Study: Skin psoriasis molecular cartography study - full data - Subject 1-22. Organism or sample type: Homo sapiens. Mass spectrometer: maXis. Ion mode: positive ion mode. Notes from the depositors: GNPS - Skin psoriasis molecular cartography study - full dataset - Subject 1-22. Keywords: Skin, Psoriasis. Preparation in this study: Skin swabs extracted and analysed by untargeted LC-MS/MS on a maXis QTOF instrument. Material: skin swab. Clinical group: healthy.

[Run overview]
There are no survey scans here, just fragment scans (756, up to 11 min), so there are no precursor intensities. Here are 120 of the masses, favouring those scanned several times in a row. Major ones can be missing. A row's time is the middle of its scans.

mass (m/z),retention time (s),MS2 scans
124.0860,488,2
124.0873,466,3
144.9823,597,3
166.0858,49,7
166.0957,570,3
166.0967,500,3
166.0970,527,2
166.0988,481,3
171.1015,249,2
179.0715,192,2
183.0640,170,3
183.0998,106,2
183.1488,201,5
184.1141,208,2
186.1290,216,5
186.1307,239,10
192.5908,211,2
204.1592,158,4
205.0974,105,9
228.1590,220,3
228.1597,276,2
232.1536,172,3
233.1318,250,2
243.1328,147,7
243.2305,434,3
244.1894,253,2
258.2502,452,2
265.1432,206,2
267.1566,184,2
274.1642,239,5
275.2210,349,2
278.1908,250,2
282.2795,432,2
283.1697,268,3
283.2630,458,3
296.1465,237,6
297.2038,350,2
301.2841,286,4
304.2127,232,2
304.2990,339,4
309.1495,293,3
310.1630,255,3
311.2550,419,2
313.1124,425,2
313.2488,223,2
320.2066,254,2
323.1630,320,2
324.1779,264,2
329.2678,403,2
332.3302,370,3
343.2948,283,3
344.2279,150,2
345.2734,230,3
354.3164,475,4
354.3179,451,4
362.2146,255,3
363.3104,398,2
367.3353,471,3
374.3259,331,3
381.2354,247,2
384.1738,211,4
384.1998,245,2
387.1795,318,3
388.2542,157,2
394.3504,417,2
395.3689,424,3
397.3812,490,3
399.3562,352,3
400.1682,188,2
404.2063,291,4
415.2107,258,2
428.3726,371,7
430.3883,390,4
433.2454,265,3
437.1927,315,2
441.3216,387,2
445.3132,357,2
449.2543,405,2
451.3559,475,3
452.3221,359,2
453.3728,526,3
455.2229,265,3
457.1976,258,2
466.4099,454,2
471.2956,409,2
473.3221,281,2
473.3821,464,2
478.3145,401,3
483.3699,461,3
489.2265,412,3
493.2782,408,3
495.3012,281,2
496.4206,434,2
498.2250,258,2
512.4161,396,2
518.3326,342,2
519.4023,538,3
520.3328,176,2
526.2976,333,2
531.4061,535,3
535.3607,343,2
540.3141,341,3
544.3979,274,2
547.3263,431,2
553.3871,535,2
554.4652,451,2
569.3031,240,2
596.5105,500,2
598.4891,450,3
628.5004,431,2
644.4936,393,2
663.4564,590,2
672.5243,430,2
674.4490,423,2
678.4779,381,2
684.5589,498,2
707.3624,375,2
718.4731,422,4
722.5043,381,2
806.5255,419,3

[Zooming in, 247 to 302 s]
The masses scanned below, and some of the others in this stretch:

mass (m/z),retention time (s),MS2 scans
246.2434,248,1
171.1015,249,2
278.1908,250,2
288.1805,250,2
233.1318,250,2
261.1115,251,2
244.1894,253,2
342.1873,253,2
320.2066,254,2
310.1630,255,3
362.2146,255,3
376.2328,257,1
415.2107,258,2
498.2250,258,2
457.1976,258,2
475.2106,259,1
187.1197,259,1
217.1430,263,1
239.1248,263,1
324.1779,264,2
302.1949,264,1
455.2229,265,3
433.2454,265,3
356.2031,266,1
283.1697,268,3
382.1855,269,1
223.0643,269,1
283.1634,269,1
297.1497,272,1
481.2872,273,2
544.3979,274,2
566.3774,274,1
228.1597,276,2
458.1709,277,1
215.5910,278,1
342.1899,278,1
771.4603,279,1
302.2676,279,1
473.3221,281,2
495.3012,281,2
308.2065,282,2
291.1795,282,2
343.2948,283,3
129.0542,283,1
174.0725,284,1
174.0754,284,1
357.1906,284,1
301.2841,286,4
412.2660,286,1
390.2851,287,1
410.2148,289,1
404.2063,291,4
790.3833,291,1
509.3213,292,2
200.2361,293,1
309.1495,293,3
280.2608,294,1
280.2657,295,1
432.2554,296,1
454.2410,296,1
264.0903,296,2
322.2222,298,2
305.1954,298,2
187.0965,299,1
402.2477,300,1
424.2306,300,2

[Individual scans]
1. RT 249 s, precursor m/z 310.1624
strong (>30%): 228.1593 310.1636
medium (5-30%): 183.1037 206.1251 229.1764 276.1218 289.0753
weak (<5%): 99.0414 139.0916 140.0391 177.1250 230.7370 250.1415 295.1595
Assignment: Best ion formula, uncertain: C14H25NNaO5+.
Assigned peaks: 99.0414: C3H8NaO2+; 177.1250: C10H18NaO+; 183.1037: C13H13N+•; 228.1593: C12H22NO3+ (loss of C2H3NaO2); 250.1415: C12H21NNaO3+ (loss of C2H4O2); 310.1636: C14H25NNaO5+ precursor

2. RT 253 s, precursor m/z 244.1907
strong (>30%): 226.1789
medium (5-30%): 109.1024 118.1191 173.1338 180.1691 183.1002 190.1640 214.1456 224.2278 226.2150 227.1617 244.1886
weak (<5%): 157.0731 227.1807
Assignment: Tentatively N-Undecanoylglycine, CCCCCCCCCCC(=O)NCC(=O)O or a related isomer (C13H25NO3, [M+H]+). A better scan would help confirm this.
Assigned peaks: 226.1789: C13H24NO2+ (loss of H2O); 244.1886: C13H26NO3+ precursor

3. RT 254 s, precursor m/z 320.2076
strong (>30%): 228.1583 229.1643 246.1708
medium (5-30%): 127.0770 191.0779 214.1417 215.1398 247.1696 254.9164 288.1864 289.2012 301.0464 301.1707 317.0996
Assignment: Unassigned.

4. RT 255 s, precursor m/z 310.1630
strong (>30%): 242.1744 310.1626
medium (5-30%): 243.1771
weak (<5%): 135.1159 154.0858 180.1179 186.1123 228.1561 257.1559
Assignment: Best ion formula, uncertain: C14H25NNaO5+. A better scan would help confirm this.
Assigned peaks: 135.1159: C10H15+; 154.0858: C8H12NO2+; 242.1744: C13H24NO3+ (loss of CHNaO2); 310.1626: C14H25NNaO5+ precursor

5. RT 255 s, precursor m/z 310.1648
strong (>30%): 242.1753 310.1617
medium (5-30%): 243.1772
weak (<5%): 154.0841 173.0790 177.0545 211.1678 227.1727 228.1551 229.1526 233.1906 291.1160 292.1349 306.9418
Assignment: Best ion formula, uncertain: C14H25NNaO5+. A better scan would help confirm this.
Assigned peaks: 154.0841: C6H13NNaO2+; 228.1551: C10H23NNaO3+ (loss of C4H2O2); 242.1753: C13H24NO3+ (loss of CHNaO2); 310.1617: C14H25NNaO5+ precursor

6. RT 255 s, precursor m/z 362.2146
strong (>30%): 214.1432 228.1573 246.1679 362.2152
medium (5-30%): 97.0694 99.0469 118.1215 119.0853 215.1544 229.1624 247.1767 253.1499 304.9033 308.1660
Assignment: Fragments with one fitting formula: 119.0853 C9H11+, 118.1215 C6H16NO+.

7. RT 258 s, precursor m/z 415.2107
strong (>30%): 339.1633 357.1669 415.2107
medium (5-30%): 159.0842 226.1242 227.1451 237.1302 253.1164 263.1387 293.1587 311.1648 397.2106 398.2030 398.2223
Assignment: Best ion formula, uncertain: C24H31O6+. Possibly formed in the source. Some main peaks are unassigned, so the spectrum may be mixed.

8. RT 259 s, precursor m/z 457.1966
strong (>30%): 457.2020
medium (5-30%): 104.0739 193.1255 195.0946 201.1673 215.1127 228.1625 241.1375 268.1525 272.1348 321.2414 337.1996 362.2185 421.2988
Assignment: Best ion formula, uncertain: C24H31FNaO6+. This ion alone may not settle the call.

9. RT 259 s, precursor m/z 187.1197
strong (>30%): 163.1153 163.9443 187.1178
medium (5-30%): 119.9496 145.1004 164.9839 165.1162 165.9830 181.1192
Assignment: Best ion formula, uncertain: C10H16N2Na+. This ion alone may not settle the call. Some main peaks are unassigned, so the spectrum may be mixed.

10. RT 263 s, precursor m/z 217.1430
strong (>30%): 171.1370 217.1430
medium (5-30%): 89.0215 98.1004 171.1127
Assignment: Ion C11H21O4+, likely [M+H]+ of C11H20O4; structure open.

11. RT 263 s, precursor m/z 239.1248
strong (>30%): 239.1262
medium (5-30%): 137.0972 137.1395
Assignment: Elutes with scan 10, and together they fit one molecule, C11H20O4, as [M+H]+ there and [M+Na]+ here. That would make the ion C11H20NaO4+.

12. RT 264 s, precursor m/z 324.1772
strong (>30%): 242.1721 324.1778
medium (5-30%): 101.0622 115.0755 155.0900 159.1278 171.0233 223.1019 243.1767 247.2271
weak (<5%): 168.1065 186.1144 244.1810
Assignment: Best ion formula, uncertain: C15H27NNaO5+. This ion alone may not settle the call.
Assigned peaks: 115.0755: C6H11O2+; 242.1721: C11H25NNaO3+ (loss of C4H2O2); 324.1778: C15H27NNaO5+ precursor

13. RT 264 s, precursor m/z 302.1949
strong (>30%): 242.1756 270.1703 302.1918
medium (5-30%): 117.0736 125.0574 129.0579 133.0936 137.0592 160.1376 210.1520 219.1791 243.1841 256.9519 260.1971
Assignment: Tentative formulas, best first: C15H28NO5+, score 0.32.

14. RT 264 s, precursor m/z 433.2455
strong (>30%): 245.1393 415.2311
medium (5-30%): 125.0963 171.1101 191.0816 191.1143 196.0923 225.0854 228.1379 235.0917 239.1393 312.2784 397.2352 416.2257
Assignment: Best ion formula, uncertain: C21H37O9+. A better scan would help confirm this.

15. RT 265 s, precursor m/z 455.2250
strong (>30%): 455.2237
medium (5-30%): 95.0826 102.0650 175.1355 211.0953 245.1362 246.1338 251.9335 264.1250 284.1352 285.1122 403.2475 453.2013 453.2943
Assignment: Best ion formula, uncertain: C21H36NaO9+. This ion alone may not settle the call.

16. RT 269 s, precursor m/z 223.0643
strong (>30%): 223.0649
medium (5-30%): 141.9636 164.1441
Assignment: Likely metal adduct ion. A better scan would help confirm this.

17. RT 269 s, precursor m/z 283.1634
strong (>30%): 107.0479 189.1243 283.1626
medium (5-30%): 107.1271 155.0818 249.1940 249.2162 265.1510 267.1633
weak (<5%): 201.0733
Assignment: Tentative formulas, best first: C14H23N2O4+, score 0.48.

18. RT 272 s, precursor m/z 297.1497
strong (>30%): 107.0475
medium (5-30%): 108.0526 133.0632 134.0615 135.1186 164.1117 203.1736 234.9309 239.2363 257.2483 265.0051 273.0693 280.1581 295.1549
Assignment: Best ion formula, uncertain: C19H21O3+. Some main peaks are unassigned, so the spectrum may be mixed.

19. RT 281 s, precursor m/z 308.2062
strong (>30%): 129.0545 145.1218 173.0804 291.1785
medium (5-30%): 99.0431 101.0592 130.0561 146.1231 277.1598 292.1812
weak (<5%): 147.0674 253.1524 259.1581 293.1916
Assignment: Ion C14H30NO6+, likely [M+NH4]+ of C14H26O6; structure open.
Assigned peaks: 99.0431: C5H7O2+; 101.0592: C5H9O2+; 129.0545: C6H9O3+; 145.1218: C8H17O2+; 291.1785: C14H27O6+ (loss of NH3)
Candidates for C14H26O6 [M+NH4]+, with the chance of each: CCCCOCCOCCOC(=O)CCCC(=O)OC (in silico) (0.12); something else (0.88)

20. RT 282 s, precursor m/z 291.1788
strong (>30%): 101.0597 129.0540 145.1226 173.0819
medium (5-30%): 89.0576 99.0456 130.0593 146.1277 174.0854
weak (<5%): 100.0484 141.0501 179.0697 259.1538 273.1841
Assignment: Comes out with scan 19, and together they fit one molecule, C14H26O6, as [M+NH4]+ there and [M+H]+ here. That would make the ion C14H27O6+.
Assigned peaks: 101.0597: C5H9O2+; 129.0540: C6H9O3+; 145.1226: C8H17O2+; 173.0819: C8H13O4+

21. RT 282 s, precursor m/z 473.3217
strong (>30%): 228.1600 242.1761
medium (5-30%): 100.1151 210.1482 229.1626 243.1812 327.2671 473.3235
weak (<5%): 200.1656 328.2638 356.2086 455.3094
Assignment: Tentative formulas, best first: C24H45N2O7+, score 0.54. The first would be C24H44N2O7 as [M+H]+. Assuming C24H45N2O7+: fragments: 327.2671 C23H35O+, 242.1761 C13H24NO3+, 228.1600 C12H22NO3+, 210.1482 C12H20NO2+.

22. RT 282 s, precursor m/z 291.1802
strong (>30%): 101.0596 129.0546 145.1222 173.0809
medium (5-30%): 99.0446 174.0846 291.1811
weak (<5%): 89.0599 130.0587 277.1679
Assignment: Comes out with scan 19, and the two masses fit one molecule, C14H26O6, as [M+NH4]+ there and [M+H]+ here. So this ion is probably C14H27O6+.
Assigned peaks: 89.0599: C4H9O2+; 99.0446: C5H7O2+; 101.0596: C5H9O2+; 129.0546: C6H9O3+; 145.1222: C8H17O2+; 173.0809: C8H13O4+; 291.1811: C14H27O6+ precursor

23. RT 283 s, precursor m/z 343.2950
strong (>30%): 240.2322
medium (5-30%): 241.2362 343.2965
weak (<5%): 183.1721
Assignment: The ion is C19H39N2O3+. Likely class: Carboxylic acids and derivatives.
Assigned peaks: 240.2322: C15H30NO+; 343.2965: C19H39N2O3+ precursor

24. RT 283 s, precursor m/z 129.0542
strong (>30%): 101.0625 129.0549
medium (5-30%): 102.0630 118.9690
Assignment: Ion C6H9O3+, likely [M+H]+ of C6H8O3; structure open.

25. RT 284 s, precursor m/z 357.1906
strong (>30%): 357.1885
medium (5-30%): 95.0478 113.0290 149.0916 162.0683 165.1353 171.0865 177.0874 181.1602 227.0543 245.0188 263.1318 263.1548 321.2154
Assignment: Precursor loses HCl to 321.2154, C6H8O6 to 181.1602. Fragments with one fitting formula: 171.0865 C6H11N4O2+, 149.0916 C5H13N2O3+.

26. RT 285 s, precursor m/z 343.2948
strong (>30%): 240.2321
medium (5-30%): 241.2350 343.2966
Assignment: The ion is C19H39N2O3+. Likely class: Carboxylic acids and derivatives.
Assigned peaks: 240.2321: C15H30NO+; 343.2966: C19H39N2O3+ precursor

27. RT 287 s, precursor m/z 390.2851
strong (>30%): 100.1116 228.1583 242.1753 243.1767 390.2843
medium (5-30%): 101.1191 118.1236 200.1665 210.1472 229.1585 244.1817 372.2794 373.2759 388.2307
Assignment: Tentative formulas, best first: C20H40NO6+, score 0.51. Assuming C20H40NO6+: fragments: 242.1753 C13H24NO3+, 228.1583 C12H22NO3+, 210.1472 C12H20NO2+.

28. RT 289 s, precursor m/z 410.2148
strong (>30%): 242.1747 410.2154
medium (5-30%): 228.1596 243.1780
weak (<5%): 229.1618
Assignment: Best ion formula, uncertain: C19H33NNaO7+. This ion alone may not settle the call.
Assigned peaks: 228.1596: C12H22NO3+; 242.1747: C13H24NO3+; 410.2154: C19H33NNaO7+ precursor

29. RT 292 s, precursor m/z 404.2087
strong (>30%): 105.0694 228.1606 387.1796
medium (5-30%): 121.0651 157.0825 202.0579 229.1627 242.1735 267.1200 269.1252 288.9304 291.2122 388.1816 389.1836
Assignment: The ion is C22H30NO6+.
Assigned peaks: 105.0694: C8H9+; 121.0651: C8H9O+; 228.1606: C12H22NO3+; 242.1735: C13H24NO3+; 387.1796: C22H27O6+ (loss of NH3)

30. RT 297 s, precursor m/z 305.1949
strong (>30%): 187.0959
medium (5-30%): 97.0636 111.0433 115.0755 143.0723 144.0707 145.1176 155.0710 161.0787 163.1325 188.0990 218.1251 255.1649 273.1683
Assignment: Ion C15H29O6+, likely [M+H]+ of C15H28O6; structure open. Likely class: Fatty Acyls.
Assigned peaks: 97.0636: C6H9O+; 111.0433: C6H7O2+; 115.0755: C6H11O2+; 155.0710: C8H11O3+; 163.1325: C8H19O3+; 187.0959: C9H15O4+; 273.1683: C14H25O5+ (loss of CH4O)

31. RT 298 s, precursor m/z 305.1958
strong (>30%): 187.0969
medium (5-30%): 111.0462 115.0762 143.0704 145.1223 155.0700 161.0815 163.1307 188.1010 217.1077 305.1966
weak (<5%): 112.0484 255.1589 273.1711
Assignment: Ion C15H29O6+, likely [M+H]+ of C15H28O6; structure open. Likely class: Fatty Acyls.
Assigned peaks: 115.0762: C6H11O2+; 143.0704: C7H11O3+; 145.1223: C8H17O2+; 155.0700: C8H11O3+; 161.0815: C7H13O4+; 187.0969: C9H15O4+; 217.1077: C10H17O5+ (loss of C5H12O); 305.1966: C15H29O6+ precursor

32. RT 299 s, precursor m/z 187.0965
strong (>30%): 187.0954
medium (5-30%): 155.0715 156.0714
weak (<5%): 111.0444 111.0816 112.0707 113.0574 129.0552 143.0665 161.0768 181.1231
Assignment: Best ion formula, uncertain: C9H15O4+. Possibly formed in the source.

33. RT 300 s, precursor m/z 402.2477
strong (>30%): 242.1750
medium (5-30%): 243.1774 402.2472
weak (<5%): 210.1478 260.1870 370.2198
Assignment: Best ion formula, uncertain: C20H36NO7+.
Assigned peaks: 210.1478: C12H20NO2+; 242.1750: C13H24NO3+; 402.2472: C20H36NO7+ precursor

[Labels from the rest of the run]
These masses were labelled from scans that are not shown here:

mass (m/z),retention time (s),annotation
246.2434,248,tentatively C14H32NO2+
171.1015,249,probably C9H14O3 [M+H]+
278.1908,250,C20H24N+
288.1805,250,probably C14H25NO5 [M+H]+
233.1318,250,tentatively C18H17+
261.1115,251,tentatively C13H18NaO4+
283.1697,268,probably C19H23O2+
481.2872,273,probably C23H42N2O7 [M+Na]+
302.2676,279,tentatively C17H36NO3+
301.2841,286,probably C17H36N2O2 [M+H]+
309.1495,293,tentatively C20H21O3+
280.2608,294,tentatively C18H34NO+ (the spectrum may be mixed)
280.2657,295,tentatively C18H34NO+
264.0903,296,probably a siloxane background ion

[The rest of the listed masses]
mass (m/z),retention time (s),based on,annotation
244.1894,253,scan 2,"tentatively N-Undecanoylglycine or an isomer, C13H25NO3 [M+H]+"
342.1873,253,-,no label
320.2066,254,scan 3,no label
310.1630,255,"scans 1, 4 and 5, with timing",probably [M+Na]+ of the molecule that gives 288.1805 (C14H25NO5)
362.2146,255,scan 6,no label
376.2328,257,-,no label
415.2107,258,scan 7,tentatively C24H31O6+ (the spectrum may be mixed)
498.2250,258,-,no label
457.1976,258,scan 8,tentatively C24H31FNaO6+
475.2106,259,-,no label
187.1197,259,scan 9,tentatively C10H16N2Na+ (the spectrum may be mixed)
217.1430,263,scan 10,probably C11H20O4 [M+H]+
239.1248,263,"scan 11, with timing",probably [M+Na]+ of the molecule that gives 217.1430 (C11H20O4)
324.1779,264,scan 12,tentatively C15H27NNaO5+
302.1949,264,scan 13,no label
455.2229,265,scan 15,tentatively C21H36NaO9+
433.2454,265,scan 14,tentatively C21H37O9+
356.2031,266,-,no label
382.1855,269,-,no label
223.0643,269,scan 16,probably a metal adduct ion
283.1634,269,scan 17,no label
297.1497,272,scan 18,tentatively C19H21O3+ (the spectrum may be mixed)
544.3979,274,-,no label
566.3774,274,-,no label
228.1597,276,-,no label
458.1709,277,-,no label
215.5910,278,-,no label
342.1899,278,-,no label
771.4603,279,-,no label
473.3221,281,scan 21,no label
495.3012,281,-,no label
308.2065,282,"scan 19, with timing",probably [M+NH4]+ of the molecule that gives 291.1795 (C14H26O6)
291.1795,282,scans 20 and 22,probably C14H26O6 [M+H]+
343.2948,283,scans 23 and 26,C19H39N2O3+
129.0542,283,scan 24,probably C6H8O3 [M+H]+
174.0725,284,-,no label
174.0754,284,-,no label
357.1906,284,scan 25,no label
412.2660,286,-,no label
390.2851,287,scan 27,no label
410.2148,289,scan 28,tentatively C19H33NNaO7+
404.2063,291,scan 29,C22H30NO6+
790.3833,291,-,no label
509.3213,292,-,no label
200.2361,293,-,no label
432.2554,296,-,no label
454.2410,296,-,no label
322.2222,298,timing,probably [M+NH4]+ of the molecule that gives 305.1954 (C15H28O6)
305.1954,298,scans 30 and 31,probably C15H28O6 [M+H]+
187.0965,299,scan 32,tentatively C9H15O4+
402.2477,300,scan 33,tentatively C20H36NO7+
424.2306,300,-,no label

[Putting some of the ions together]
- At 250 s, 2 masses probably come from one molecule, C14H25NO5: 288.1805 [M+H]+ and 310.1630 [M+Na]+.
- At 263 s, 2 masses probably come from one molecule, C11H20O4: 217.1430 [M+H]+ and 239.1248 [M+Na]+.
- At 282 s, 2 masses probably come from one molecule, C14H26O6: 291.1795 [M+H]+ and 308.2065 [M+NH4]+.
- At 298 s, 2 masses probably come from one molecule, C15H28O6: 305.1954 [M+H]+ and 322.2222 [M+NH4]+.